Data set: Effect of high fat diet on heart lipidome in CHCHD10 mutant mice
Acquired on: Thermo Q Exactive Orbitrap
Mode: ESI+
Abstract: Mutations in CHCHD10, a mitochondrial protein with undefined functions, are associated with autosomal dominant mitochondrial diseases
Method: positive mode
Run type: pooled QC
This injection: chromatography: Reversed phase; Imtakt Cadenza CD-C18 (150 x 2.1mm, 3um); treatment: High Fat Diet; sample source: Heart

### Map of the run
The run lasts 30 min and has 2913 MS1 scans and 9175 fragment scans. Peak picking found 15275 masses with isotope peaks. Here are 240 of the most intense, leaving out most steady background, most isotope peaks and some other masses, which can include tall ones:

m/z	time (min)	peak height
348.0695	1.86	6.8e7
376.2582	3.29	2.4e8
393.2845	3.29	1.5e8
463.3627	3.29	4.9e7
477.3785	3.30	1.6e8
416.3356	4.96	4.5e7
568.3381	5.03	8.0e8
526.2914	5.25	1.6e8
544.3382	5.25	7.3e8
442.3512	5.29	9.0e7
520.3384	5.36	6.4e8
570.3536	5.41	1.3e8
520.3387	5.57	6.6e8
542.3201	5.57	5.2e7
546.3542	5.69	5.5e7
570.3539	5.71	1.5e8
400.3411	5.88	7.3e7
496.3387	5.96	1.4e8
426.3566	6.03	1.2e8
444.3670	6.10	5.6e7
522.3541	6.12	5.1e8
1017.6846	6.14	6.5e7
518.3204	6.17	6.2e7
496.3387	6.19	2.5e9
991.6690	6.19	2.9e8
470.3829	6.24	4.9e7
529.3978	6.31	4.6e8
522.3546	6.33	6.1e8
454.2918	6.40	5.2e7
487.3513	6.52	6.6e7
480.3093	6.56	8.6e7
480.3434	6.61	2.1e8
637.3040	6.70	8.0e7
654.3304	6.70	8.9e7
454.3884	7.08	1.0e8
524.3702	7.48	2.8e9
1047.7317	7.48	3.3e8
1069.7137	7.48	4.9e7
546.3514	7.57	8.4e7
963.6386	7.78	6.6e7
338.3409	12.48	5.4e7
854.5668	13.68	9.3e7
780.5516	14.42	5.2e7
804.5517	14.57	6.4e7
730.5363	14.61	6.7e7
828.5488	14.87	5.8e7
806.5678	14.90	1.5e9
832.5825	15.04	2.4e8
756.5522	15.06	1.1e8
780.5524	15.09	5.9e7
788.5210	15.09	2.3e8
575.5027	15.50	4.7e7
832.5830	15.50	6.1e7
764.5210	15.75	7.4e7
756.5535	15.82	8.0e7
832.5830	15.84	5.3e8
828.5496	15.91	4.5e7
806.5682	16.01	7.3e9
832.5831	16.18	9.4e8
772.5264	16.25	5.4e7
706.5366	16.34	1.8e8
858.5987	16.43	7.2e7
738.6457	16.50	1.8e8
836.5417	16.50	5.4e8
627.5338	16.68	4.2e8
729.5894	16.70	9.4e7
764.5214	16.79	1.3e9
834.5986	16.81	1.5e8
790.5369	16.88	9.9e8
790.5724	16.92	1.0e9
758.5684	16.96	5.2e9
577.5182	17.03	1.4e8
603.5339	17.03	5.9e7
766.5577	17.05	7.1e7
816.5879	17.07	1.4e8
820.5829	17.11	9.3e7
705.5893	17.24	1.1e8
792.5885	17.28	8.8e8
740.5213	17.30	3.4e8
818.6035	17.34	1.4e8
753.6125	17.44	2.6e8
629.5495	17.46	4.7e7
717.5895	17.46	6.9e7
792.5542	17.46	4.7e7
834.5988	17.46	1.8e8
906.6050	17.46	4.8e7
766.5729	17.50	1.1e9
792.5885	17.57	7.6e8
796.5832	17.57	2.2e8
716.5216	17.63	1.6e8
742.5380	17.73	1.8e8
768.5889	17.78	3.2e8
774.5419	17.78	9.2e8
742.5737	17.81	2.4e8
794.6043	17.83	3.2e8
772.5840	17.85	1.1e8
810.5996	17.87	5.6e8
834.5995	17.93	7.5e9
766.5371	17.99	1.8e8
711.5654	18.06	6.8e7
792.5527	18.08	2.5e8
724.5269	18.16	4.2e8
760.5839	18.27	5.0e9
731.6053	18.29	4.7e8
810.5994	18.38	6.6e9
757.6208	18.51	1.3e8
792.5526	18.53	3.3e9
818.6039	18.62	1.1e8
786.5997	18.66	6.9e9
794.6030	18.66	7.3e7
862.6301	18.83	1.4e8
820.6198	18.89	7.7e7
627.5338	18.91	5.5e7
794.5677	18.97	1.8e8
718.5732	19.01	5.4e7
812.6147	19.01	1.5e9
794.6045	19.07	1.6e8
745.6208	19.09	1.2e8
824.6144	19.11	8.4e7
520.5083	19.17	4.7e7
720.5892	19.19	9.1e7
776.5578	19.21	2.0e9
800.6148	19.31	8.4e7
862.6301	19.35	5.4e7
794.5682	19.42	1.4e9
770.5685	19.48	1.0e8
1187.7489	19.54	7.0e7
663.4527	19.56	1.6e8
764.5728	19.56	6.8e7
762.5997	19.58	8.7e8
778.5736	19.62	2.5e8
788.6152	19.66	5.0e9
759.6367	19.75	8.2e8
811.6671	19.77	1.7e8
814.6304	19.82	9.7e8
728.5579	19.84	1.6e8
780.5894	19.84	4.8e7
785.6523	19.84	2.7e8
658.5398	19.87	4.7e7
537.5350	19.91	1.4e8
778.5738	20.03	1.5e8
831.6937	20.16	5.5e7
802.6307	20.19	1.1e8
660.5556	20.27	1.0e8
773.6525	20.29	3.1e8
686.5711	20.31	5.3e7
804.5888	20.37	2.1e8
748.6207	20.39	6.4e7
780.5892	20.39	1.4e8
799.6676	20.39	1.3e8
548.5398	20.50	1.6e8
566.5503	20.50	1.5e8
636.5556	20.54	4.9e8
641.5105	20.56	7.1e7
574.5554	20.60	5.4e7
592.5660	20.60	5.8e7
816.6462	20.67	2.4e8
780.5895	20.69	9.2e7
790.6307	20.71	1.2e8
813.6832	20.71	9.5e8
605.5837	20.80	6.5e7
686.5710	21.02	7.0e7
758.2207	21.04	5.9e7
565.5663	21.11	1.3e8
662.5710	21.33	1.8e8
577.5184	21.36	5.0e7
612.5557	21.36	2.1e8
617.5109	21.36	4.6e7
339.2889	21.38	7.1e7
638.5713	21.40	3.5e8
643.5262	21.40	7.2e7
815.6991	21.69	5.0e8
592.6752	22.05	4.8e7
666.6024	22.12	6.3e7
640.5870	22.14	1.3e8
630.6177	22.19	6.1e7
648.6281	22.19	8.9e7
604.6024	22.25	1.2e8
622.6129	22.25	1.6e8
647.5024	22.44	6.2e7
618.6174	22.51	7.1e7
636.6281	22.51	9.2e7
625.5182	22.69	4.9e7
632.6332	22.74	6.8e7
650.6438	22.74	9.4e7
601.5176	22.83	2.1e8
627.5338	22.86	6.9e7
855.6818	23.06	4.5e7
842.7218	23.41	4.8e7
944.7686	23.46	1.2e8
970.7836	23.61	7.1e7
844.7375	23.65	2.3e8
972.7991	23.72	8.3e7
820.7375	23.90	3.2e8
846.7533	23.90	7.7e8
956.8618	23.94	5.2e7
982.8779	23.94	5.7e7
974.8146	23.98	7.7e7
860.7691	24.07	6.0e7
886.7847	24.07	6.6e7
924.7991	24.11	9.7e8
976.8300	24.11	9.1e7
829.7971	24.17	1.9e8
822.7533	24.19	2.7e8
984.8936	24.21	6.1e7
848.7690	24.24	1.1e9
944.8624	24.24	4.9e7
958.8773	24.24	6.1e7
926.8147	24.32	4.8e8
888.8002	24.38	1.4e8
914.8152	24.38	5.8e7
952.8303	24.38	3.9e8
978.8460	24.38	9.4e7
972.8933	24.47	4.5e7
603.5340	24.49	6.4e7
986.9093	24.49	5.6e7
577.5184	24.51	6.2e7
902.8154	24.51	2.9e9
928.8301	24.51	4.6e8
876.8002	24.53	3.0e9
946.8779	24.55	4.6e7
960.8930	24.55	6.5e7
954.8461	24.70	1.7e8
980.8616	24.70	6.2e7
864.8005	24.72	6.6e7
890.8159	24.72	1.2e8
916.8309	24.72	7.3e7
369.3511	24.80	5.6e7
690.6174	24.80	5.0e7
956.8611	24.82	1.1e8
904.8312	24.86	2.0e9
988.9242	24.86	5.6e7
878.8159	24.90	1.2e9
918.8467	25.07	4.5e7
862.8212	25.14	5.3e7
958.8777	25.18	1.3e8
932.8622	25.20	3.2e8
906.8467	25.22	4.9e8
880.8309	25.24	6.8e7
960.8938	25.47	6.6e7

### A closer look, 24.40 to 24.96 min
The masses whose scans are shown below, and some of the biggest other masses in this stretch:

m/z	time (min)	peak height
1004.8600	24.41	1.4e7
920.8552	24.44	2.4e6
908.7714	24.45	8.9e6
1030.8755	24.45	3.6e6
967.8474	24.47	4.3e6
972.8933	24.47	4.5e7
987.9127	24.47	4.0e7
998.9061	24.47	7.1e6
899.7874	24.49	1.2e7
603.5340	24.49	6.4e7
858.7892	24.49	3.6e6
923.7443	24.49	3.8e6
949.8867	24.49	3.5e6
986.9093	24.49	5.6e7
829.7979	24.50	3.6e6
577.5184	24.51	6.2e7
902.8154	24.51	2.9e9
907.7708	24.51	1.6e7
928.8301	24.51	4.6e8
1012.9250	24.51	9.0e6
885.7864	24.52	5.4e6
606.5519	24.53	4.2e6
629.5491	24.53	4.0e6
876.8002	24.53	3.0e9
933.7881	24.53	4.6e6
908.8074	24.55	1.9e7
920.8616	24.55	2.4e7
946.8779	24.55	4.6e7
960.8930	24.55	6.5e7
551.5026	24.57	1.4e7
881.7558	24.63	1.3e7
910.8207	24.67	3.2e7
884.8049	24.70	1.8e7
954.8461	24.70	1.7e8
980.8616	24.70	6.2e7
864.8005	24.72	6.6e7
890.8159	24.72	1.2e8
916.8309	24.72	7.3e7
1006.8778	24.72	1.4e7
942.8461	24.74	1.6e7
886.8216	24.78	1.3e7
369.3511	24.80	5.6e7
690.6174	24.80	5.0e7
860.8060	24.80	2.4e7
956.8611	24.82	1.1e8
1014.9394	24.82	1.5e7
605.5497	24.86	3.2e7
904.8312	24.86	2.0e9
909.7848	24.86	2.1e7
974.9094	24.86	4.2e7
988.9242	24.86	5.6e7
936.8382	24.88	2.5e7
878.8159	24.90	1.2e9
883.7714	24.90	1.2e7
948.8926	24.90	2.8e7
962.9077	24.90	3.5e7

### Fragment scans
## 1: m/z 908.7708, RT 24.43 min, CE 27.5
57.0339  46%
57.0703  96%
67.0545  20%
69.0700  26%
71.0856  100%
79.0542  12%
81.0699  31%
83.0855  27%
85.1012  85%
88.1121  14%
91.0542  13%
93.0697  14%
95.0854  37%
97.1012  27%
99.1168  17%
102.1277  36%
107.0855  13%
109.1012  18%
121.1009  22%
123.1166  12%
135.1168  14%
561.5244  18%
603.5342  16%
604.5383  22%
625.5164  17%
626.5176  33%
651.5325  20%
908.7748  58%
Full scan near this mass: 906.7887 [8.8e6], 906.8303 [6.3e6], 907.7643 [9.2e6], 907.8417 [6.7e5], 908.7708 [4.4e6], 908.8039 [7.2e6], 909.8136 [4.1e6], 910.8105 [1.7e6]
Tentative composition C57H104NaO6+. The spectrum may be mixed.

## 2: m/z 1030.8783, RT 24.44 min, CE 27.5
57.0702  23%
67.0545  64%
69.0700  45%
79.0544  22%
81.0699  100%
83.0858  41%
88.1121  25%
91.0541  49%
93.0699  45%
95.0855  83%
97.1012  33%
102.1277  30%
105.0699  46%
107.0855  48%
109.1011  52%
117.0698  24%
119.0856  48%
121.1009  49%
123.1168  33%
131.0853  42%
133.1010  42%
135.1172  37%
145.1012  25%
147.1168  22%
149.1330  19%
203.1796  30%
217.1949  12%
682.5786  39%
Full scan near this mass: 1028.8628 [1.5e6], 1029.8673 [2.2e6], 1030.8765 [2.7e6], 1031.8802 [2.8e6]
Composition C67H116NO6+; not identified further. Class: Glycerolipids.
Peak assignments:
682.5786 C44H76NO4+
217.1949 C16H25+
203.1796 C15H23+
149.1330 C11H17+
147.1168 C11H15+
145.1012 C11H13+
135.1172 C10H15+
133.1010 C10H13+
131.0853 C10H11+
123.1168 C9H15+
121.1009 C9H13+
119.0856 C9H11+
117.0698 C9H9+
109.1011 C8H13+
107.0855 C8H11+
105.0699 C8H9+
97.1012 C7H13+
95.0855 C7H11+
93.0699 C7H9+
91.0541 C7H7+
83.0858 C6H11+
81.0699 C6H9+
79.0544 C6H7+
69.0700 C5H9+
67.0545 C5H7+
57.0702 C4H9+

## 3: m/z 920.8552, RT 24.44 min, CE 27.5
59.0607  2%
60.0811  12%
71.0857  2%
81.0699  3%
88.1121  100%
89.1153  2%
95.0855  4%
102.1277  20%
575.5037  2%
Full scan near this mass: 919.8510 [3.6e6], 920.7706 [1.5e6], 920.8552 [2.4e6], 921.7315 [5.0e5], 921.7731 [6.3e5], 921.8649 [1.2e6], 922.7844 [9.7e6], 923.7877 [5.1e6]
Tentative composition C58H112NO6+. What was isolated is the M+2 isotope of that ion.

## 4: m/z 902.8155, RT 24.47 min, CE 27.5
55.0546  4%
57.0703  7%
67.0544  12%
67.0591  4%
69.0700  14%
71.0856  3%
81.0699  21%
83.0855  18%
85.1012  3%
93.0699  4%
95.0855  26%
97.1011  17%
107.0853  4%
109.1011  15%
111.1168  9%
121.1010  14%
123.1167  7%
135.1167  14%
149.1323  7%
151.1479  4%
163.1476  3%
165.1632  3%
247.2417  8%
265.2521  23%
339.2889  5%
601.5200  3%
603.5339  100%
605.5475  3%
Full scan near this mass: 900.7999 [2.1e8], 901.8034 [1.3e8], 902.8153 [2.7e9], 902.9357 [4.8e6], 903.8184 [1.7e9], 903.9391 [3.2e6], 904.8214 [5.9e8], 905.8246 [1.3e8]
Lipid: TG 54:3 (C57H104O6, [M+NH4]+).
Peak assignments:
603.5339 C39H71O4+
339.2889 C21H39O3+
265.2521 C18H33O+
247.2417 C18H31+
149.1323 C11H17+
135.1167 C10H15+
123.1167 C9H15+
121.1010 C9H13+
111.1168 C8H15+
109.1011 C8H13+
107.0853 C8H11+
97.1011 C7H13+
95.0855 C7H11+
83.0855 C6H11+
81.0699 C6H9+
69.0700 C5H9+
67.0544 C5H7+
57.0703 C4H9+

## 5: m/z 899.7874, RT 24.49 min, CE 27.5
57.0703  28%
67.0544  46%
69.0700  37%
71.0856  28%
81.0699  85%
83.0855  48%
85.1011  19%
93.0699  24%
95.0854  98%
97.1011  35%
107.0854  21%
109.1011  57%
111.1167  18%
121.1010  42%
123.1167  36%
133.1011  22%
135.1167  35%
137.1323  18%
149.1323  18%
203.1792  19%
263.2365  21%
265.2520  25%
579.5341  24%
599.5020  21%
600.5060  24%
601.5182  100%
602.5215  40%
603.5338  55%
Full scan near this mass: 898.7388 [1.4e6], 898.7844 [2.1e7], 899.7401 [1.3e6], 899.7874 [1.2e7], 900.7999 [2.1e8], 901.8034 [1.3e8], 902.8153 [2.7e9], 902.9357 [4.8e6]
Tentative composition C57H104NO6+.

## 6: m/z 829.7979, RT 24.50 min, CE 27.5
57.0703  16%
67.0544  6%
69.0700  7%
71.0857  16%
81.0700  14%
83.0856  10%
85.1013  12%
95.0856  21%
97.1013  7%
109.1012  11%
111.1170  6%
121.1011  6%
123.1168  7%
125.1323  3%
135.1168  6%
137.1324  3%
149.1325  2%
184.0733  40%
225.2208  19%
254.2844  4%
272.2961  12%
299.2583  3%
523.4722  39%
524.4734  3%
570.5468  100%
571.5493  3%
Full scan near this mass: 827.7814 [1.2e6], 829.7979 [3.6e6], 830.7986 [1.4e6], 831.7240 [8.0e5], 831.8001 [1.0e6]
Low-mass fragments fit 135.1168 C10H15+, 123.1168 C9H15+, 121.1011 C9H13+, 111.1170 C8H15+, 109.1012 C8H13+, 97.1013 C7H13+, 95.0856 C7H11+, 85.1013 C6H13+, 83.0856 C6H11+, 81.0700 C6H9+, 71.0857 C5H11+, 69.0700 C5H9+, 67.0544 C5H7+, 57.0703 C4H9+.

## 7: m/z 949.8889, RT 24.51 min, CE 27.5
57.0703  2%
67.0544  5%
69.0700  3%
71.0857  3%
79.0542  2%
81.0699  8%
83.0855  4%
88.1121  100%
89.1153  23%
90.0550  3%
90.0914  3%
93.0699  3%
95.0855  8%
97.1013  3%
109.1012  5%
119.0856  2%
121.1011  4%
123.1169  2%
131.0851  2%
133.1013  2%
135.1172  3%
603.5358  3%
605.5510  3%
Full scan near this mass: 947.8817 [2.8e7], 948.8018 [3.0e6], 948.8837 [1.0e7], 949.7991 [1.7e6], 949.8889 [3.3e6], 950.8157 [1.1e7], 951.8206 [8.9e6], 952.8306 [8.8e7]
Composition C59H117N2O6+; not identified further. This ion alone may not settle the call.
Peak assignments:
109.1012 C8H13+
95.0855 C7H11+
88.1121 C5H14N+
83.0855 C6H11+
81.0699 C6H9+
67.0544 C5H7+

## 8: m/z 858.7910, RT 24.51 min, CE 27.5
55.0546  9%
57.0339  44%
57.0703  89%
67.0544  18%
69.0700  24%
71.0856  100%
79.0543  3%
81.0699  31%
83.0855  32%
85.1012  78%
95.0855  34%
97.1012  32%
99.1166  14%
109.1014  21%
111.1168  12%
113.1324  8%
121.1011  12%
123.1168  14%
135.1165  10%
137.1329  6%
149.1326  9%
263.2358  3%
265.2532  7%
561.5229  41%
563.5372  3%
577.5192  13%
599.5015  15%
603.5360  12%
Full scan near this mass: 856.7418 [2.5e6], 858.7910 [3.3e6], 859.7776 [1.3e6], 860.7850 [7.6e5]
Tentative composition C55H104NO5+.
Peak assignments:
603.5360 C39H71O4+
577.5192 C37H69O4+
561.5229 C37H69O3+
265.2532 C18H33O+
149.1326 C11H17+
137.1329 C10H17+
135.1165 C10H15+
123.1168 C9H15+
121.1011 C9H13+
113.1324 C8H17+
111.1168 C8H15+
109.1014 C8H13+
99.1166 C7H15+
97.1012 C7H13+
95.0855 C7H11+
85.1012 C6H13+
83.0855 C6H11+
81.0699 C6H9+
71.0856 C5H11+
69.0700 C5H9+
67.0544 C5H7+
57.0703 C4H9+
57.0339 C3H5O+
55.0546 C4H7+

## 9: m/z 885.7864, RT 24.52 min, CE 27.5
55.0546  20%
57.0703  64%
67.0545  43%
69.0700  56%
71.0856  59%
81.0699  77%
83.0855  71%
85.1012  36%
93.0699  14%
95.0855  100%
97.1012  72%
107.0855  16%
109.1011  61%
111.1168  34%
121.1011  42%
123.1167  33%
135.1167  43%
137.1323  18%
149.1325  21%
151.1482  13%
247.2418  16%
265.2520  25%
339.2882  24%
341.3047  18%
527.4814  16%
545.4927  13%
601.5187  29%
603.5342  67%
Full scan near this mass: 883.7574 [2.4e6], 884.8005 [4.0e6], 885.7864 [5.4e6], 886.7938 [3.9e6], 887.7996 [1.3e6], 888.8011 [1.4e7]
Level 3: C57H104O6 | [M+H]+ | TG 54:3 or isomer. (triacylglycerol).
Peak assignments:
603.5342 C39H71O4+
265.2520 C18H33O+
247.2418 C18H31+
149.1325 C11H17+
135.1167 C10H15+
123.1167 C9H15+
121.1011 C9H13+
111.1168 C8H15+
109.1011 C8H13+
97.1012 C7H13+
95.0855 C7H11+
83.0855 C6H11+
81.0699 C6H9+
69.0700 C5H9+
67.0545 C5H7+

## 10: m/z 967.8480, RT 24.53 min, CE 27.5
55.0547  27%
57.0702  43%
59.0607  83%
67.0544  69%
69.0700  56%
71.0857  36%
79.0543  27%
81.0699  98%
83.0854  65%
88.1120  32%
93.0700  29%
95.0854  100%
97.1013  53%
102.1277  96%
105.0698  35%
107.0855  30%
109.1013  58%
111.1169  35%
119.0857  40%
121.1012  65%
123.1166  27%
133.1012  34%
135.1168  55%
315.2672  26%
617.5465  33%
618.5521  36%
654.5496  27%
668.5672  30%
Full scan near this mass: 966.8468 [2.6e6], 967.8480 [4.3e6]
Tentative composition C62H112NO6+. What was isolated is the M+1 isotope of that ion.

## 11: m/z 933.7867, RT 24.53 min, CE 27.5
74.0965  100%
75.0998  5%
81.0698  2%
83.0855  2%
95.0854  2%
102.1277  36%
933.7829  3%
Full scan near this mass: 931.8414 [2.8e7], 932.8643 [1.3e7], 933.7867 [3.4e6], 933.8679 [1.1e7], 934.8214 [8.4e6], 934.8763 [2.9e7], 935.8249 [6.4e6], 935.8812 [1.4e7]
Tentative composition C59H106NaO6+. Much of the strong signal is not assigned to this ion. The spectrum may be mixed.

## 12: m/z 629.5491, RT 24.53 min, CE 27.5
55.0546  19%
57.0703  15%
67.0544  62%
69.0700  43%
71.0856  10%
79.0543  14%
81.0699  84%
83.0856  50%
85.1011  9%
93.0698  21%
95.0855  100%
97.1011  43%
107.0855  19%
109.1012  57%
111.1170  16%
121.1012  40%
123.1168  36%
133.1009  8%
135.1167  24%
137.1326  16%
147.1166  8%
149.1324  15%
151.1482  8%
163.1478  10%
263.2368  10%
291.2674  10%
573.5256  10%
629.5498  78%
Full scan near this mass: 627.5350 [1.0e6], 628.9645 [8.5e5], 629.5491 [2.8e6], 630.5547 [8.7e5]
Tentative composition C41H73O4+.
Peak assignments:
629.5498 precursor
573.5256 C38H69O3+ loss of C3H4O
291.2674 C20H35O+
263.2368 C18H31O+
163.1478 C12H19+
151.1482 C11H19+
149.1324 C11H17+
147.1166 C11H15+
137.1326 C10H17+
135.1167 C10H15+
133.1009 C10H13+
123.1168 C9H15+
121.1012 C9H13+
111.1170 C8H15+
109.1012 C8H13+
107.0855 C8H11+
97.1011 C7H13+
95.0855 C7H11+
93.0698 C7H9+
85.1011 C6H13+
83.0856 C6H11+
81.0699 C6H9+
79.0543 C6H7+
71.0856 C5H11+
69.0700 C5H9+
67.0544 C5H7+
57.0703 C4H9+
55.0546 C4H7+

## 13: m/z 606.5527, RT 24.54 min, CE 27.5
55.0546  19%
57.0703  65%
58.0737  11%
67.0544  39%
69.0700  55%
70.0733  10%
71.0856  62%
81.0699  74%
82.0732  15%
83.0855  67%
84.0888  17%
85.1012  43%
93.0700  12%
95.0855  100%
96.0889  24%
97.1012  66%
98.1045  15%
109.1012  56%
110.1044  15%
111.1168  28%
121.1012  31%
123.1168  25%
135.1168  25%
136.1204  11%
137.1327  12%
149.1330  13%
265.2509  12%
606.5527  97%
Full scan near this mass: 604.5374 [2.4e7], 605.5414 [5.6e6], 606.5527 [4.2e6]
Low-mass fragments fit 149.1330 C11H17+, 137.1327 C10H17+, 135.1168 C10H15+, 123.1168 C9H15+, 121.1012 C9H13+, 111.1168 C8H15+, 109.1012 C8H13+, 97.1012 C7H13+, 95.0855 C7H11+, 93.0700 C7H9+, 85.1012 C6H13+, 83.0855 C6H11+, 81.0699 C6H9+, 71.0856 C5H11+, 69.0700 C5H9+, 67.0544 C5H7+, 57.0703 C4H9+, 55.0546 C4H7+.

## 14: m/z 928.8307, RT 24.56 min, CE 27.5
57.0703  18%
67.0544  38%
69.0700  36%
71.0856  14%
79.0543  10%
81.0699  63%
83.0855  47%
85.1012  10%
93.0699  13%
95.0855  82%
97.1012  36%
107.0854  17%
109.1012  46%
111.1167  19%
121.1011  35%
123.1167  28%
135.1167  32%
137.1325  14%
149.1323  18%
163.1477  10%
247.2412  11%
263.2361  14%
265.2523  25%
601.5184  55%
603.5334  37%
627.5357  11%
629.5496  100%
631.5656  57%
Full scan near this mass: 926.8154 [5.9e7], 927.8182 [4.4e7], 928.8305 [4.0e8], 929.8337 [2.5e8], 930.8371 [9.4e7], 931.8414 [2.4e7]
Lipid: TG 56:4 (C59H106O6, [M+NH4]+).
Peak assignments:
631.5656 C41H75O4+
629.5496 C41H73O4+
627.5357 C41H71O4+
603.5334 C39H71O4+
601.5184 C39H69O4+
265.2523 C18H33O+
263.2361 C18H31O+
247.2412 C18H31+
163.1477 C12H19+
149.1323 C11H17+
137.1325 C10H17+
135.1167 C10H15+
123.1167 C9H15+
121.1011 C9H13+
111.1167 C8H15+
109.1012 C8H13+
107.0854 C8H11+
97.1012 C7H13+
95.0855 C7H11+
93.0699 C7H9+
85.1012 C6H13+
83.0855 C6H11+
81.0699 C6H9+
79.0543 C6H7+
71.0856 C5H11+
69.0700 C5H9+
67.0544 C5H7+
57.0703 C4H9+

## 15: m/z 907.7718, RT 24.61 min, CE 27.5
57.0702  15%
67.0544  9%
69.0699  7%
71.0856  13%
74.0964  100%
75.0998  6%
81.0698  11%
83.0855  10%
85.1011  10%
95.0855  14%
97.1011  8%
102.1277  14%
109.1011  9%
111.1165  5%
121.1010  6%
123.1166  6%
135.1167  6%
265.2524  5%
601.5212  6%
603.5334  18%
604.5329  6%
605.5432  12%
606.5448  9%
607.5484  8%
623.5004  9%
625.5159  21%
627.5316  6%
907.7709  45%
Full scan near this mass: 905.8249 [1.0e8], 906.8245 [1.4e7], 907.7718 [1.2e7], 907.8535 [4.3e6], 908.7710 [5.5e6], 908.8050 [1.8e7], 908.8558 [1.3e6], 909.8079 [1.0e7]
Comes out with scan 4, and together they fit one molecule, C57H104O6, as [M+NH4]+ there and [M+Na]+ here. So this ion is probably C57H104NaO6+.

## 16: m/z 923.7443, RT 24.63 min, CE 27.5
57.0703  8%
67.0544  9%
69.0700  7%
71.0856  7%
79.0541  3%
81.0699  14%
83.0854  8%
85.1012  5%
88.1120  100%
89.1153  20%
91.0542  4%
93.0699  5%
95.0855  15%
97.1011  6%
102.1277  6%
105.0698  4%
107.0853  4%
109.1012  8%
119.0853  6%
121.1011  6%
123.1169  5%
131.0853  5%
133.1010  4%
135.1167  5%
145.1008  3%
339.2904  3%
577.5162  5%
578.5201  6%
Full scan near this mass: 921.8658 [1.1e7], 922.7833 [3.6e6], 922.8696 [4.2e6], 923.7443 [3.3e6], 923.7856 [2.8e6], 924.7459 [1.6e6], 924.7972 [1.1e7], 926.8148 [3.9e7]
Elutes with scan 4, and the two masses fit one molecule, C57H104O6, as [M+NH4]+ there and [M+K]+ here. So this ion is probably C57H104KO6+.

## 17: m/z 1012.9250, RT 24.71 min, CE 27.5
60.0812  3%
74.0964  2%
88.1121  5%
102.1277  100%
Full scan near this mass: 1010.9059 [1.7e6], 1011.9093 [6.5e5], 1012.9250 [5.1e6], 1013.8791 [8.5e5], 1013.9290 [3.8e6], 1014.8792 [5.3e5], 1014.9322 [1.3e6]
Tentative composition C65H122NO6+. Class: Glycerolipids.

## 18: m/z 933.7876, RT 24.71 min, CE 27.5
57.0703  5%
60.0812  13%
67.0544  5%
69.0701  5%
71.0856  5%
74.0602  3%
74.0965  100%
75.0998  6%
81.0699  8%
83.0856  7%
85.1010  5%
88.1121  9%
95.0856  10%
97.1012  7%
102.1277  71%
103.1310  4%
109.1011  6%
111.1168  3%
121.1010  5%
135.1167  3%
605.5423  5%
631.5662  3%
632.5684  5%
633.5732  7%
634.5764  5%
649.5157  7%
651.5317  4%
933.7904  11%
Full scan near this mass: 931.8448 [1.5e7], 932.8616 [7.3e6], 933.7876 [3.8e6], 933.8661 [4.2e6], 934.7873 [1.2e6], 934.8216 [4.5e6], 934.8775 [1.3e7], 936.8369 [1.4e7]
Appears at about the same time as scan 14, and together they fit one molecule, C59H106O6, as [M+NH4]+ there and [M+Na]+ here. That would make the ion C59H106NaO6+.

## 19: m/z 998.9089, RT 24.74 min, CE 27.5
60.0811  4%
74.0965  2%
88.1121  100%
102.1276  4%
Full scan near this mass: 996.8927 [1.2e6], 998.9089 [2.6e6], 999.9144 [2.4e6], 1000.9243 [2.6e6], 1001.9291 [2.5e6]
Tentative composition C64H120NO6+.

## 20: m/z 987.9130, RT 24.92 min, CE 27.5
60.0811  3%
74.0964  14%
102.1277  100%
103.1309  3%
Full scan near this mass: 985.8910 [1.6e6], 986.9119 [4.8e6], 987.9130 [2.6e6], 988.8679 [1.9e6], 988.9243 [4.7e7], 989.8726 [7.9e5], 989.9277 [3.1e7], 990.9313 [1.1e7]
Tentative composition C63H120NO6+. Class: Glycerolipids. What was isolated is the M+1 isotope of that ion.

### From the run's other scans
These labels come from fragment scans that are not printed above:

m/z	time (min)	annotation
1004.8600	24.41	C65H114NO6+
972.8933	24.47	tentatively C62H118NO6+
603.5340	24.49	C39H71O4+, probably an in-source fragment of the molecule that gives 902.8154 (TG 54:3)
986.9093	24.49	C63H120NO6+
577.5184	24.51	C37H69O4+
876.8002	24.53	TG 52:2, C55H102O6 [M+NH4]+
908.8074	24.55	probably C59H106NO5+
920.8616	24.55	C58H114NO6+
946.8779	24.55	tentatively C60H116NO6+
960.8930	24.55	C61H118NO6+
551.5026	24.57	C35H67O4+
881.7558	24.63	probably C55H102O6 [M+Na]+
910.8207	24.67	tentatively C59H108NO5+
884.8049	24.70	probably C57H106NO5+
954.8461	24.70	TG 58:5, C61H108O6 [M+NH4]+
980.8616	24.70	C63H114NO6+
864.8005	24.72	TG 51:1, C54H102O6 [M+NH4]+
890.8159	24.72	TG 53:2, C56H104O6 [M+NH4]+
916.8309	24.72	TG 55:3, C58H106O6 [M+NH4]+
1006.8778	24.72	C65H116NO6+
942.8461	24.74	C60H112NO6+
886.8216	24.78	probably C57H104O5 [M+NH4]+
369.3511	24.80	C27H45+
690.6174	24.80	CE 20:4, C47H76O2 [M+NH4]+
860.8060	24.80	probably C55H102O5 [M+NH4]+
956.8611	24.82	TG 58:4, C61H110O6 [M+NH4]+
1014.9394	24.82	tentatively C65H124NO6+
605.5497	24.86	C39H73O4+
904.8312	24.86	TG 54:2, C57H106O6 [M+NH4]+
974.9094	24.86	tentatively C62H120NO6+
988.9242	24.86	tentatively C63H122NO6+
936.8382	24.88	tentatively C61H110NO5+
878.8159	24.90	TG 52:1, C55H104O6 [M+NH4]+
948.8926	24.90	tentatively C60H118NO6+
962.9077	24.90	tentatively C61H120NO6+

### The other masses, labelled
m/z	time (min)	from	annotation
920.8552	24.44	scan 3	perhaps an isotope peak of C58H112NO6+
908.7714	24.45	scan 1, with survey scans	probably an isotope peak of 907.7637
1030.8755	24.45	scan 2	C67H116NO6+
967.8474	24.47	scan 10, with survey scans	probably an isotope peak of 966.8462
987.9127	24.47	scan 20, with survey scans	probably an isotope peak of 986.9093
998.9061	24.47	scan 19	tentatively C64H120NO6+
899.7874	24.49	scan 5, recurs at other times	perhaps an isotope peak of C57H104NO6+ (perhaps background, or a peak's tail)
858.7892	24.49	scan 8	tentatively C55H104NO5+
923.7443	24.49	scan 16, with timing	probably [M+K]+ of the molecule that gives 902.8154 (TG 54:3)
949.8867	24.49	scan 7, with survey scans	probably an isotope peak of 946.8779, and not the ion that its scan alone suggests
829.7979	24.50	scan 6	unassigned
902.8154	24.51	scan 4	TG 54:3, C57H104O6 [M+NH4]+
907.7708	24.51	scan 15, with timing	probably [M+Na]+ of the molecule that gives 902.8154 (TG 54:3)
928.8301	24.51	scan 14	TG 56:4, C59H106O6 [M+NH4]+
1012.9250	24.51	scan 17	tentatively C65H122NO6+
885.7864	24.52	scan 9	tentatively TG 54:3 or an isomer, C57H104O6 [M+H]+
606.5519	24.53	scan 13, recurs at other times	unassigned (perhaps background, or a peak's tail)
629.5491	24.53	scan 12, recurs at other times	tentatively C41H73O4+ (perhaps background, or a peak's tail)
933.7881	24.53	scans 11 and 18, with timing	probably [M+Na]+ of the molecule that gives 928.8301 (TG 56:4)
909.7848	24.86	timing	probably [M+Na]+ of the molecule that gives 904.8312 (TG 54:2)
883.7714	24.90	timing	probably [M+Na]+ of the molecule that gives 878.8159 (TG 52:1)

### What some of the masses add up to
- At 24.51 min, 4 masses probably come from one molecule, TG 54:3 (C57H104O6): 902.8154 [M+NH4]+, 907.7708 [M+Na]+, 923.7443 [M+K]+ and 603.5340 fragment.
- At 24.51 min, 2 masses probably come from one molecule, TG 56:4 (C59H106O6): 928.8301 [M+NH4]+ and 933.7881 [M+Na]+.
- At 24.86 min, 2 masses probably come from one molecule, TG 54:2 (C57H106O6): 904.8312 [M+NH4]+ and 909.7848 [M+Na]+.
- At 24.90 min, 2 masses probably come from one molecule, TG 52:1 (C55H104O6): 878.8159 [M+NH4]+ and 883.7714 [M+Na]+.